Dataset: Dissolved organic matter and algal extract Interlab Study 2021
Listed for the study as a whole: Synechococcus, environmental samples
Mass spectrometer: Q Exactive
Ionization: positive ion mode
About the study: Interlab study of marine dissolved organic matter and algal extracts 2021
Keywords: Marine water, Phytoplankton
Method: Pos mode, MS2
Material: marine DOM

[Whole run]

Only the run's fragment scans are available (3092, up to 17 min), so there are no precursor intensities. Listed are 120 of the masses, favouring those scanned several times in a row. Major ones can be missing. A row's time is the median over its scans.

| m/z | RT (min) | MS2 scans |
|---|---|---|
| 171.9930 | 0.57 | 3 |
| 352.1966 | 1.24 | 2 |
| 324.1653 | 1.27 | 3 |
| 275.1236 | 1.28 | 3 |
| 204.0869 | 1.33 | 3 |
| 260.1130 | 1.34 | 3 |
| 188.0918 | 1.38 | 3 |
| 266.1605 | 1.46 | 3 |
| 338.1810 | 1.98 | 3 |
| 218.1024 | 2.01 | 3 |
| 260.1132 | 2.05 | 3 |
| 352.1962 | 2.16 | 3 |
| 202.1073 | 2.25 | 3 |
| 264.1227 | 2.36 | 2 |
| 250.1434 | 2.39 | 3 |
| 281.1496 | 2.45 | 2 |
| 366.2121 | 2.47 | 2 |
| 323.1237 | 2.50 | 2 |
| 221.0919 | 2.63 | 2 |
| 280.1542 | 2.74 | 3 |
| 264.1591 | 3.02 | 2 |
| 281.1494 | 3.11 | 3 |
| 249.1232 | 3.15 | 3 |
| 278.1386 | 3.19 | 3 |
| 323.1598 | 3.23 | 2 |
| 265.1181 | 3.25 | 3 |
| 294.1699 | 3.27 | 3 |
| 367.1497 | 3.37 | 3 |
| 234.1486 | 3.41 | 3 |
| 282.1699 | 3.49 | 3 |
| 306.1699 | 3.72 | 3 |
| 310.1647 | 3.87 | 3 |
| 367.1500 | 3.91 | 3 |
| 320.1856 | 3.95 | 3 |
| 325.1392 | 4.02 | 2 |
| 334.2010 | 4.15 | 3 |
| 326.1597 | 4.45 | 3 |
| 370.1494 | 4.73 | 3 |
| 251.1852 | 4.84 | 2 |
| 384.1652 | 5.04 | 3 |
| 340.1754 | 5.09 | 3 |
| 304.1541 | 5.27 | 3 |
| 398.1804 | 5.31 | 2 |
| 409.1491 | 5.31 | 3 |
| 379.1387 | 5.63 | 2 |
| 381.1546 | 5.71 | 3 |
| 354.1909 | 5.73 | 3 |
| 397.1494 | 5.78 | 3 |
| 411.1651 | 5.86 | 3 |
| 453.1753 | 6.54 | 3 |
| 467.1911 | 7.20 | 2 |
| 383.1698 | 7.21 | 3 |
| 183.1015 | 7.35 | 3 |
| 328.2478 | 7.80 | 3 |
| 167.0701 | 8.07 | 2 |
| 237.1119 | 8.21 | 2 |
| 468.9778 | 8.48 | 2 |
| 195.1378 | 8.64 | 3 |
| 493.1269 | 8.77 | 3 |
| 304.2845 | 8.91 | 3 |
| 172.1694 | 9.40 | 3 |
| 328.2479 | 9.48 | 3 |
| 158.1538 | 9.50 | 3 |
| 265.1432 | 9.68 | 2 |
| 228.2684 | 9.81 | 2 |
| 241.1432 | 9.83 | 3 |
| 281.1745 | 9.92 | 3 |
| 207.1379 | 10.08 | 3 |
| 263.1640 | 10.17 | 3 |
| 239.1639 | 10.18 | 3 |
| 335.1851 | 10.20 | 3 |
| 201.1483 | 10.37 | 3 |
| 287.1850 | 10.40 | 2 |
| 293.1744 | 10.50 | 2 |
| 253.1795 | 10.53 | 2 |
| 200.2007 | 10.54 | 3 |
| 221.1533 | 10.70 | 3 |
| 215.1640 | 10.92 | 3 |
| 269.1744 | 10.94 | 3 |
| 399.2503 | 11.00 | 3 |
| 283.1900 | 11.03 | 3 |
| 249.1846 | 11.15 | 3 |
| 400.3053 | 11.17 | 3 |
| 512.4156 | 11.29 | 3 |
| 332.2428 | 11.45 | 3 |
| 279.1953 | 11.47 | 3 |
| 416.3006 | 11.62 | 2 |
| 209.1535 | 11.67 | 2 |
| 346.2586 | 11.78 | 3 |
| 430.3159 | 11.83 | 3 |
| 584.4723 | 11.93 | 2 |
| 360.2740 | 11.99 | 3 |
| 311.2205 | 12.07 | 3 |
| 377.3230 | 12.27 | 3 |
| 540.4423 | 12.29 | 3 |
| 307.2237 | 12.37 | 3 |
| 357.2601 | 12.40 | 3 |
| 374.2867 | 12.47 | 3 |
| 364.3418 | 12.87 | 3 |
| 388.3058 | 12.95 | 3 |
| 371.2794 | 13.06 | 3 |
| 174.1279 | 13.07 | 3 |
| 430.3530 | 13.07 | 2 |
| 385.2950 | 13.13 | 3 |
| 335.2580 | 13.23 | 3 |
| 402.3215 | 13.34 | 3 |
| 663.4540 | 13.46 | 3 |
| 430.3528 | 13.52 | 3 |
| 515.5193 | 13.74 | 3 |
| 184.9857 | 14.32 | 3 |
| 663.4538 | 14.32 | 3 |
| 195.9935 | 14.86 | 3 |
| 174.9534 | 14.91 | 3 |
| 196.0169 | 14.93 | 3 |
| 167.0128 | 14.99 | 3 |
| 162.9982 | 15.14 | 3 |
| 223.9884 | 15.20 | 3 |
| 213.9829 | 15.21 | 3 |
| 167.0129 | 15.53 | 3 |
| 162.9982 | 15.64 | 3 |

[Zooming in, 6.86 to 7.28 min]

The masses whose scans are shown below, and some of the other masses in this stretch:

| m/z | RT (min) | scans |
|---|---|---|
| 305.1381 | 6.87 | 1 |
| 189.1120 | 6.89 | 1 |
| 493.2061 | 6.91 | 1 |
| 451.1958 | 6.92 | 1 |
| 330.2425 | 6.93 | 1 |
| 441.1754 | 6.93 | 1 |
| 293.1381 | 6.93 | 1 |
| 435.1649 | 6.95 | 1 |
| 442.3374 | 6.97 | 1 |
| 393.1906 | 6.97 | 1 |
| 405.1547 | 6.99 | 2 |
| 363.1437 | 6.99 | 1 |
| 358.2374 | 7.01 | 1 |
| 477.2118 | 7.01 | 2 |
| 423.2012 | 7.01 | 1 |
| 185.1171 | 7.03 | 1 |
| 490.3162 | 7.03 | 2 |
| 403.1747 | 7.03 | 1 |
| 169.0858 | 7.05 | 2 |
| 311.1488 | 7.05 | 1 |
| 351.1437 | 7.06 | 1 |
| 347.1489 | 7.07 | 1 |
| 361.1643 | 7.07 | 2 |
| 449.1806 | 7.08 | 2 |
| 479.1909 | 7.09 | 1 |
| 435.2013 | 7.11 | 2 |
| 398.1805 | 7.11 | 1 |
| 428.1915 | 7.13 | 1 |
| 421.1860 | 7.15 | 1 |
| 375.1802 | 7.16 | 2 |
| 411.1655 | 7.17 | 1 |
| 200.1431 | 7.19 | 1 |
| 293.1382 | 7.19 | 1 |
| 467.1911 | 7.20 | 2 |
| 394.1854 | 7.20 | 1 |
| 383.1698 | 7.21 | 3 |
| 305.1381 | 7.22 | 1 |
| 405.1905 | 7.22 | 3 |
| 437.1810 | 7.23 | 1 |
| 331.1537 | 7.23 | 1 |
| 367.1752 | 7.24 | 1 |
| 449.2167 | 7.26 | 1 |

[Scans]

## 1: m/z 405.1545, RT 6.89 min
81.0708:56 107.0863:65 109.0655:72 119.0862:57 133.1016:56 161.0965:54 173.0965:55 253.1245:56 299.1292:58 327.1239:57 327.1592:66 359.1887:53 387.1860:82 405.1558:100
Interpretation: Ion formula probably C21H25O8+. (p = 0.75)

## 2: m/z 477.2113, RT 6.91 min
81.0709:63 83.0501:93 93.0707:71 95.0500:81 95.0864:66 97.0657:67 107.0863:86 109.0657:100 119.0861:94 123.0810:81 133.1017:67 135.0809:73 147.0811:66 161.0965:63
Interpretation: Ion formula C25H33O9+; adduct and structure open. (p = 0.91)

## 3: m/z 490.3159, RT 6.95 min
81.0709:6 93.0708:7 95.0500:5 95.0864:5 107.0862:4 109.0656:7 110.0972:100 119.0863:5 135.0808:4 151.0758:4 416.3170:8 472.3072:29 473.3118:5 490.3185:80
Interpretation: Ion formula C28H44NO6+; adduct and structure open. (p = 1.00)

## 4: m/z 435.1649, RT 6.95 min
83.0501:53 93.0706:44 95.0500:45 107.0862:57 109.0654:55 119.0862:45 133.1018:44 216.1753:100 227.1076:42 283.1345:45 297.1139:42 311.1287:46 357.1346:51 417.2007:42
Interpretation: Ion formula probably C22H27O9+. (p = 0.56)

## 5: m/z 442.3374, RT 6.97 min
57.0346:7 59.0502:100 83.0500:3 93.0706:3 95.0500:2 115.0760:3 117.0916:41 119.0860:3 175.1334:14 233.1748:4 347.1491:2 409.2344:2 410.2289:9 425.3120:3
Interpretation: Tentatively PPG (7), CC(O)COC(C)COC(C)COC(C)COC(C)COC(C)COC(C)CO (C21H44O8, [M+NH4]+). (p = 0.68). Class: Organooxygen compounds.
Structure candidates for C21H44O8 [M+NH4]+, most likely first: PPG (7), CC(O)COC(C)COC(C)COC(C)COC(C)COC(C)COC(C)CO, p=0.68; CC(O)COCC(C)OCC(C)OCC(C)OCC(C)OCC(C)OCC(C)O, p=0.05; none of these, p=0.27

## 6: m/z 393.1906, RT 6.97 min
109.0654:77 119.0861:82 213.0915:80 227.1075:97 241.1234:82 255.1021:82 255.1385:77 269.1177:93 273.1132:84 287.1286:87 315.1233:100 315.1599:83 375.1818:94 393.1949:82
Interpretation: C21H29O7+; most likely C21H28O7 as [M+H]+. No structure assigned. (p = 0.86)

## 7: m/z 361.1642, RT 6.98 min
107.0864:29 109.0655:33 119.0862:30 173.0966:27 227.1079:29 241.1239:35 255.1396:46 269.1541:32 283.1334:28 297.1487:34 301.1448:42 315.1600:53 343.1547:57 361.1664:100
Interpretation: Ion formula C20H25O6+; adduct and structure open. (p = 1.00)

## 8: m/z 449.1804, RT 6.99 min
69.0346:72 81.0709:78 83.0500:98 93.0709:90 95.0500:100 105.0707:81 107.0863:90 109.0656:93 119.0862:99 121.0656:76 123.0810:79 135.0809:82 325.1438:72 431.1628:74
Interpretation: C23H29O9+; most likely C23H28O9 as [M+H]+. No structure assigned. (p = 0.84)

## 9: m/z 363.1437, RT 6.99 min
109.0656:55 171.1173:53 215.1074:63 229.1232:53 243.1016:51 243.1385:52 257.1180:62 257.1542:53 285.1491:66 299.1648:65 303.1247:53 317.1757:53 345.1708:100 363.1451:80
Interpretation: C19H23O7+; most likely C19H22O7 as [M+H]+. No structure assigned. (p = 0.87).
Structure candidates for C19H22O7 [M+H]+, most likely first: Nagilactone C, CC(C)c1oc(=O)cc2c1C(O)C1OC(=O)C3(C)C(O)C4OC4C2(C)C13, p=0.06; CC1C(=O)OC2CC34C5OC(=O)C3(OC3OC(=O)C(C)C34C(C)C5C)C21, p=0.04; none of these, p=0.90

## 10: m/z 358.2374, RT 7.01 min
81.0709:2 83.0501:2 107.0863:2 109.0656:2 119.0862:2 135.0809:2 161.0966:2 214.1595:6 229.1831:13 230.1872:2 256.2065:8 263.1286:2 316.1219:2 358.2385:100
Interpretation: C22H32NO3+; most likely C22H31NO3 as [M+H]+. No structure assigned. (p = 0.78)

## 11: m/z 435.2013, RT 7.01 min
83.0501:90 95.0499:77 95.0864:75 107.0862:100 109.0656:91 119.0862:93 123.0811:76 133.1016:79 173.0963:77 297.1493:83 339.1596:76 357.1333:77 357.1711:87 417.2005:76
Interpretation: C23H31O8+; most likely C23H30O8 as [M+H]+. No structure assigned. (p = 0.85)

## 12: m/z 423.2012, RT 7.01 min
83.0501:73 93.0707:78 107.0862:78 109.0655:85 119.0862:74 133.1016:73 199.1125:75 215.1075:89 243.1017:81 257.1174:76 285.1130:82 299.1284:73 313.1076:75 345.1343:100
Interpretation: C22H31O8+; most likely C22H30O8 as [M+H]+. No structure assigned. (p = 0.90)

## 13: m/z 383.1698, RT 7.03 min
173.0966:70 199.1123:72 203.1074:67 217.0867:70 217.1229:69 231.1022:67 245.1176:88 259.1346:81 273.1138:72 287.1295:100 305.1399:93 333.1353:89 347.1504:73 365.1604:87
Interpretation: C19H27O8+; most likely C19H26O8 as [M+H]+. No structure assigned. (p = 0.92)

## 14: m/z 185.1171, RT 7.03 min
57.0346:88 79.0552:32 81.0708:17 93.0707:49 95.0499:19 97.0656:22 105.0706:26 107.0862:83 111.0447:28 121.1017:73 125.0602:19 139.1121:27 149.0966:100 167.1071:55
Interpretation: C10H17O3+; most likely C10H16O3 as [M+H]+. No structure assigned. (p = 0.81)

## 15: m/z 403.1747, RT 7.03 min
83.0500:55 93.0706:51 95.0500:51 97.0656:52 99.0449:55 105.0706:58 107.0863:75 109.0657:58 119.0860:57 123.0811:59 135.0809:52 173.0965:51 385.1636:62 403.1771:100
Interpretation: Ion formula C22H27O7+; adduct and structure open. (p = 1.00)

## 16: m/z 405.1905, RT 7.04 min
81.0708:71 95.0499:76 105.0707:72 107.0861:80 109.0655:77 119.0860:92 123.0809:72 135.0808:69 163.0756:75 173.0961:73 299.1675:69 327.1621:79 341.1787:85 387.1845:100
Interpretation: Ion formula C22H29O7+; adduct and structure open. (p = 0.97)

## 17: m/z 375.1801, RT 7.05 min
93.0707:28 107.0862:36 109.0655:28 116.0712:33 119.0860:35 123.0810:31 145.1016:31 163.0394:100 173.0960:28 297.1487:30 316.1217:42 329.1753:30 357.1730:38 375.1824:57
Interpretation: C21H27O6+; most likely C21H26O6 as [M+H]+. No structure assigned. (p = 0.83).
Structure candidates for C21H26O6 [M+H]+, most likely first: Picrasin b, COC1=C(C)C2CC(=O)OC3CC4C(C)=CC(O)C(=O)C4(C)C(C1=O)C32C, p=0.05; COC1C2(C(C)C)OC2C2OC23C2(C)CCC4=C(COC4=O)C2CC2OC213, p=0.04; CC(C)C12OC1C1OC13C1(C)CCC4=C(COC4=O)C1CC1OC13C2(C)O, p=0.03; none of these, p=0.88

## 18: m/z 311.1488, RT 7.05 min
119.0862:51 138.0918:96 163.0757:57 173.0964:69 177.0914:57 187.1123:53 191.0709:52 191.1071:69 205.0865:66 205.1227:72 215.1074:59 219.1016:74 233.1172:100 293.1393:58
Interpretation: C16H23O6+; most likely C16H22O6 as [M+H]+. No structure assigned. (p = 0.94)

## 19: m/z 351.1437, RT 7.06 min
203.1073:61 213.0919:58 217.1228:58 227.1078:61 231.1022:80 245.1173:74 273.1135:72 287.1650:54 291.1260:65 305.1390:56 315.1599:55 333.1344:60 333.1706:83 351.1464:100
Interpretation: Ion formula C18H23O7+; adduct and structure open. (p = 0.99)

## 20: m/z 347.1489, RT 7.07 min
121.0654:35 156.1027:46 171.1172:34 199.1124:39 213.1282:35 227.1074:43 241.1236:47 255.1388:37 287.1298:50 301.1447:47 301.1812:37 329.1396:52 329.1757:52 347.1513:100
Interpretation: Ion formula C19H23O6+; adduct and structure open. (p = 1.00)

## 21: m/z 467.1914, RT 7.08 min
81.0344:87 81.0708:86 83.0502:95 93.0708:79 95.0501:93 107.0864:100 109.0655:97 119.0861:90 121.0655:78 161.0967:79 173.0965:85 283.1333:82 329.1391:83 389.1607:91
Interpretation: C23H31O10+; most likely C23H30O10 as [M+H]+. No structure assigned. (p = 0.89)

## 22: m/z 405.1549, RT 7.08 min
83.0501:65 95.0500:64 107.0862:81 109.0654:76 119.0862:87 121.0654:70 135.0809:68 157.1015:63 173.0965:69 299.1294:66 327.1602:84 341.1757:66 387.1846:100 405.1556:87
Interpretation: Ion formula probably C21H25O8+. (p = 0.75)

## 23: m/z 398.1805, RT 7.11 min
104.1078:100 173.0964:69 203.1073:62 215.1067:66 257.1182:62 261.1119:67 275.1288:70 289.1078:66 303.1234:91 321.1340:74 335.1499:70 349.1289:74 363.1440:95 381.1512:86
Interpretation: Ion formula C19H28NO8+; adduct and structure open. (p = 1.00)

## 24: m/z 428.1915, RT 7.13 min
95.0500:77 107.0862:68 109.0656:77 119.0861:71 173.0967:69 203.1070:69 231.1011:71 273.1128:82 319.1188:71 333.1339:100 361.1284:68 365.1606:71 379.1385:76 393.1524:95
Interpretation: C20H30NO9+; most likely C20H26O9 as [M+NH4]+. No structure assigned. (p = 1.00)

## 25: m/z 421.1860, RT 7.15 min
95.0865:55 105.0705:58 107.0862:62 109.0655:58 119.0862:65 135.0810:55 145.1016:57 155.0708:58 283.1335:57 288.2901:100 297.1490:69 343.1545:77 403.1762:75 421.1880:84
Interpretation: Ion formula probably C22H29O8+. (p = 0.78)

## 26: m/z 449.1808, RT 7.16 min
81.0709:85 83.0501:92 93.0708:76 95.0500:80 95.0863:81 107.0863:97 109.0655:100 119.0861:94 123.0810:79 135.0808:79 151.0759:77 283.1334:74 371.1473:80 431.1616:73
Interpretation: C23H29O9+; most likely C23H28O9 as [M+H]+. No structure assigned. (p = 0.83)

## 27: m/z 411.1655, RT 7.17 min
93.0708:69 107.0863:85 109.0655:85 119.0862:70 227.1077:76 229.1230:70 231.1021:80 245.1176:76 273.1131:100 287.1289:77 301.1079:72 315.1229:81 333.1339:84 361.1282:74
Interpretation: Appears at about the same time as scan 24, and together they fit one molecule, C20H26O9, as [M+NH4]+ there and [M+H]+ here. The ion is then C20H27O9+.

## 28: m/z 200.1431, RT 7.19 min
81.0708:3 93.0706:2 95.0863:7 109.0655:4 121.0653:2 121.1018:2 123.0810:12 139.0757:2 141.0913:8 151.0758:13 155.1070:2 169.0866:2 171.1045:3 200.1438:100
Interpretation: C14H18N+; most likely C14H17N as [M+H]+. No structure assigned.

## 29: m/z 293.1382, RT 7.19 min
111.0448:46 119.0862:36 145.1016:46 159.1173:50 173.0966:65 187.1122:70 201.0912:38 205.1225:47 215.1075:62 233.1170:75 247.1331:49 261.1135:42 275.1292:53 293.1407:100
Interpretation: Ion formula C16H21O5+; adduct and structure open. (p = 1.00)

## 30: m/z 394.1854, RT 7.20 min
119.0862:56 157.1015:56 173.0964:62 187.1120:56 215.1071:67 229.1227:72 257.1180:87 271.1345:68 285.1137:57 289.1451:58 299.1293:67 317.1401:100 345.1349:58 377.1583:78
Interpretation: Ion formula probably C20H28NO7+. (p = 0.87)

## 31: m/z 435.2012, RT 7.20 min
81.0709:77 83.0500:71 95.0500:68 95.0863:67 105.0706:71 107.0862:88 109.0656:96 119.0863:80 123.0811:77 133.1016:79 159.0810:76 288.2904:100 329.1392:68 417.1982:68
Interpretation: Ion formula probably C23H31O8+. (p = 0.80)

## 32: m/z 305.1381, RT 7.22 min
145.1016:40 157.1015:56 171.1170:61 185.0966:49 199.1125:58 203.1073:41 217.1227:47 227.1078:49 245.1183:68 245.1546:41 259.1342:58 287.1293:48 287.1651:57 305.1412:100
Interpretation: Ion formula C17H21O5+; adduct and structure open. (p = 1.00)

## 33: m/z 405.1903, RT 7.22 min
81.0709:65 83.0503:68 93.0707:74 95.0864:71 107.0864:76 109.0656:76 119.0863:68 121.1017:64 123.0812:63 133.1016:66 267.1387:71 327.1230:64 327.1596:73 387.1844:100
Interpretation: C22H29O7+; most likely C22H28O7 as [M+H]+. No structure assigned. (p = 0.87)

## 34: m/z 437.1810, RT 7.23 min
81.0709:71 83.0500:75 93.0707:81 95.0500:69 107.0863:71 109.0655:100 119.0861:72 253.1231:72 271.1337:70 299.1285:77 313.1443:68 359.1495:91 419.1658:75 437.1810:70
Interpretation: C22H29O9+; most likely C22H28O9 as [M+H]+. No structure assigned. (p = 0.84)

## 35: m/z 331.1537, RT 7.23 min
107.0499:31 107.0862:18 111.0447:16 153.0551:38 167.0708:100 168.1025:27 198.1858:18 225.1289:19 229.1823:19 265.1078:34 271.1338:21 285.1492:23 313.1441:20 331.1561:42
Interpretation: Ion formula C19H23O5+; adduct and structure open. (p = 1.00)

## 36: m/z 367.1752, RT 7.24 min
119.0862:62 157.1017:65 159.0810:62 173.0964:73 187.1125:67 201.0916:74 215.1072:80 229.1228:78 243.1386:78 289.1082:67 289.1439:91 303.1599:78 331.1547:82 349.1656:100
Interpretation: Ion formula C19H27O7+; adduct and structure open. (p = 1.00)

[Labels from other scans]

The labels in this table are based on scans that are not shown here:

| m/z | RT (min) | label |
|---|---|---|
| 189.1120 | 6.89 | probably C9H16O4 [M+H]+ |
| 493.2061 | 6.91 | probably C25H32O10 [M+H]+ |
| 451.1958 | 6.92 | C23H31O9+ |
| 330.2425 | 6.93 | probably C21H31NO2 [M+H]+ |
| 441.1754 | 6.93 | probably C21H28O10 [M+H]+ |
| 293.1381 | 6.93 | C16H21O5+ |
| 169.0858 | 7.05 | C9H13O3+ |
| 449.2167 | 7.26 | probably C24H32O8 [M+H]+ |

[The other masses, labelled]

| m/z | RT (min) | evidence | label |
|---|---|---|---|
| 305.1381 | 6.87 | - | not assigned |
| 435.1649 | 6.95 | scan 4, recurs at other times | tentatively C22H27O9+ (perhaps background, or a peak's tail) |
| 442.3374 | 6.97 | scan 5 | tentatively PPG (7), C21H44O8 [M+NH4]+, usually a lab contaminant |
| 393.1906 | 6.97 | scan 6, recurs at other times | probably C21H28O7 [M+H]+ (perhaps background, or a peak's tail) |
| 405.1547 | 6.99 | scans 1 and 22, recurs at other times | tentatively C21H25O8+ (perhaps background, or a peak's tail) |
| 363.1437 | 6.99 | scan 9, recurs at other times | probably C19H22O7 [M+H]+ (perhaps background, or a peak's tail) |
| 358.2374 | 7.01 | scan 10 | probably C22H31NO3 [M+H]+ |
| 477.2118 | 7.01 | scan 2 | C25H33O9+ |
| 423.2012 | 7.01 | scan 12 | probably C22H30O8 [M+H]+ |
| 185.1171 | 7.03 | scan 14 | probably C10H16O3 [M+H]+ |
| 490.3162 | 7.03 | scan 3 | C28H44NO6+ |
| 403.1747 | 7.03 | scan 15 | C22H27O7+ |
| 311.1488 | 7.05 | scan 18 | probably C16H22O6 [M+H]+ |
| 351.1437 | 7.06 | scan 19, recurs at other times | C18H23O7+ (perhaps background, or a peak's tail) |
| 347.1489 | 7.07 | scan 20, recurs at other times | C19H23O6+ (perhaps background, or a peak's tail) |
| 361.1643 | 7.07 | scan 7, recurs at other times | C20H25O6+ (perhaps background, or a peak's tail) |
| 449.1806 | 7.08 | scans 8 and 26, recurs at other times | probably C23H28O9 [M+H]+ (perhaps background, or a peak's tail) |
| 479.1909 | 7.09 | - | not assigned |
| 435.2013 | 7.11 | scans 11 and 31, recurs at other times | probably C23H30O8 [M+H]+ (perhaps background, or a peak's tail) |
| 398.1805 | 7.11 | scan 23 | C19H28NO8+ |
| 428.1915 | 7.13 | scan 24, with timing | probably [M+NH4]+ of the molecule that gives 411.1655 (C20H26O9) |
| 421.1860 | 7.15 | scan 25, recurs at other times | tentatively C22H29O8+ (perhaps background, or a peak's tail) |
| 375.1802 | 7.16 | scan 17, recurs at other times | probably C21H26O6 [M+H]+ (perhaps background, or a peak's tail) |
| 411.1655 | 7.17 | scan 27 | probably C20H26O9 [M+H]+ |
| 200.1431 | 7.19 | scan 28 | probably C14H17N [M+H]+ |
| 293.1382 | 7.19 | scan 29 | C16H21O5+ |
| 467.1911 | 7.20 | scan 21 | probably C23H30O10 [M+H]+ |
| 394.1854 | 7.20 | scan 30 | tentatively C20H28NO7+ |
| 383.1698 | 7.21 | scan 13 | probably C19H26O8 [M+H]+ |
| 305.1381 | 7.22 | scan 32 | C17H21O5+ |
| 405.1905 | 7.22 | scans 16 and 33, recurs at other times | probably C22H28O7 [M+H]+ (perhaps background, or a peak's tail) |
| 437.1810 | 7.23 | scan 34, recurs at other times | probably C22H28O9 [M+H]+ (perhaps background, or a peak's tail) |
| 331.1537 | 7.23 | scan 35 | C19H23O5+ |
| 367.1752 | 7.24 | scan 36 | C19H27O7+ |

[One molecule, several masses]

- At 7.17 min, 2 masses probably come from one molecule, C20H26O9: 411.1655 [M+H]+ and 428.1915 [M+NH4]+.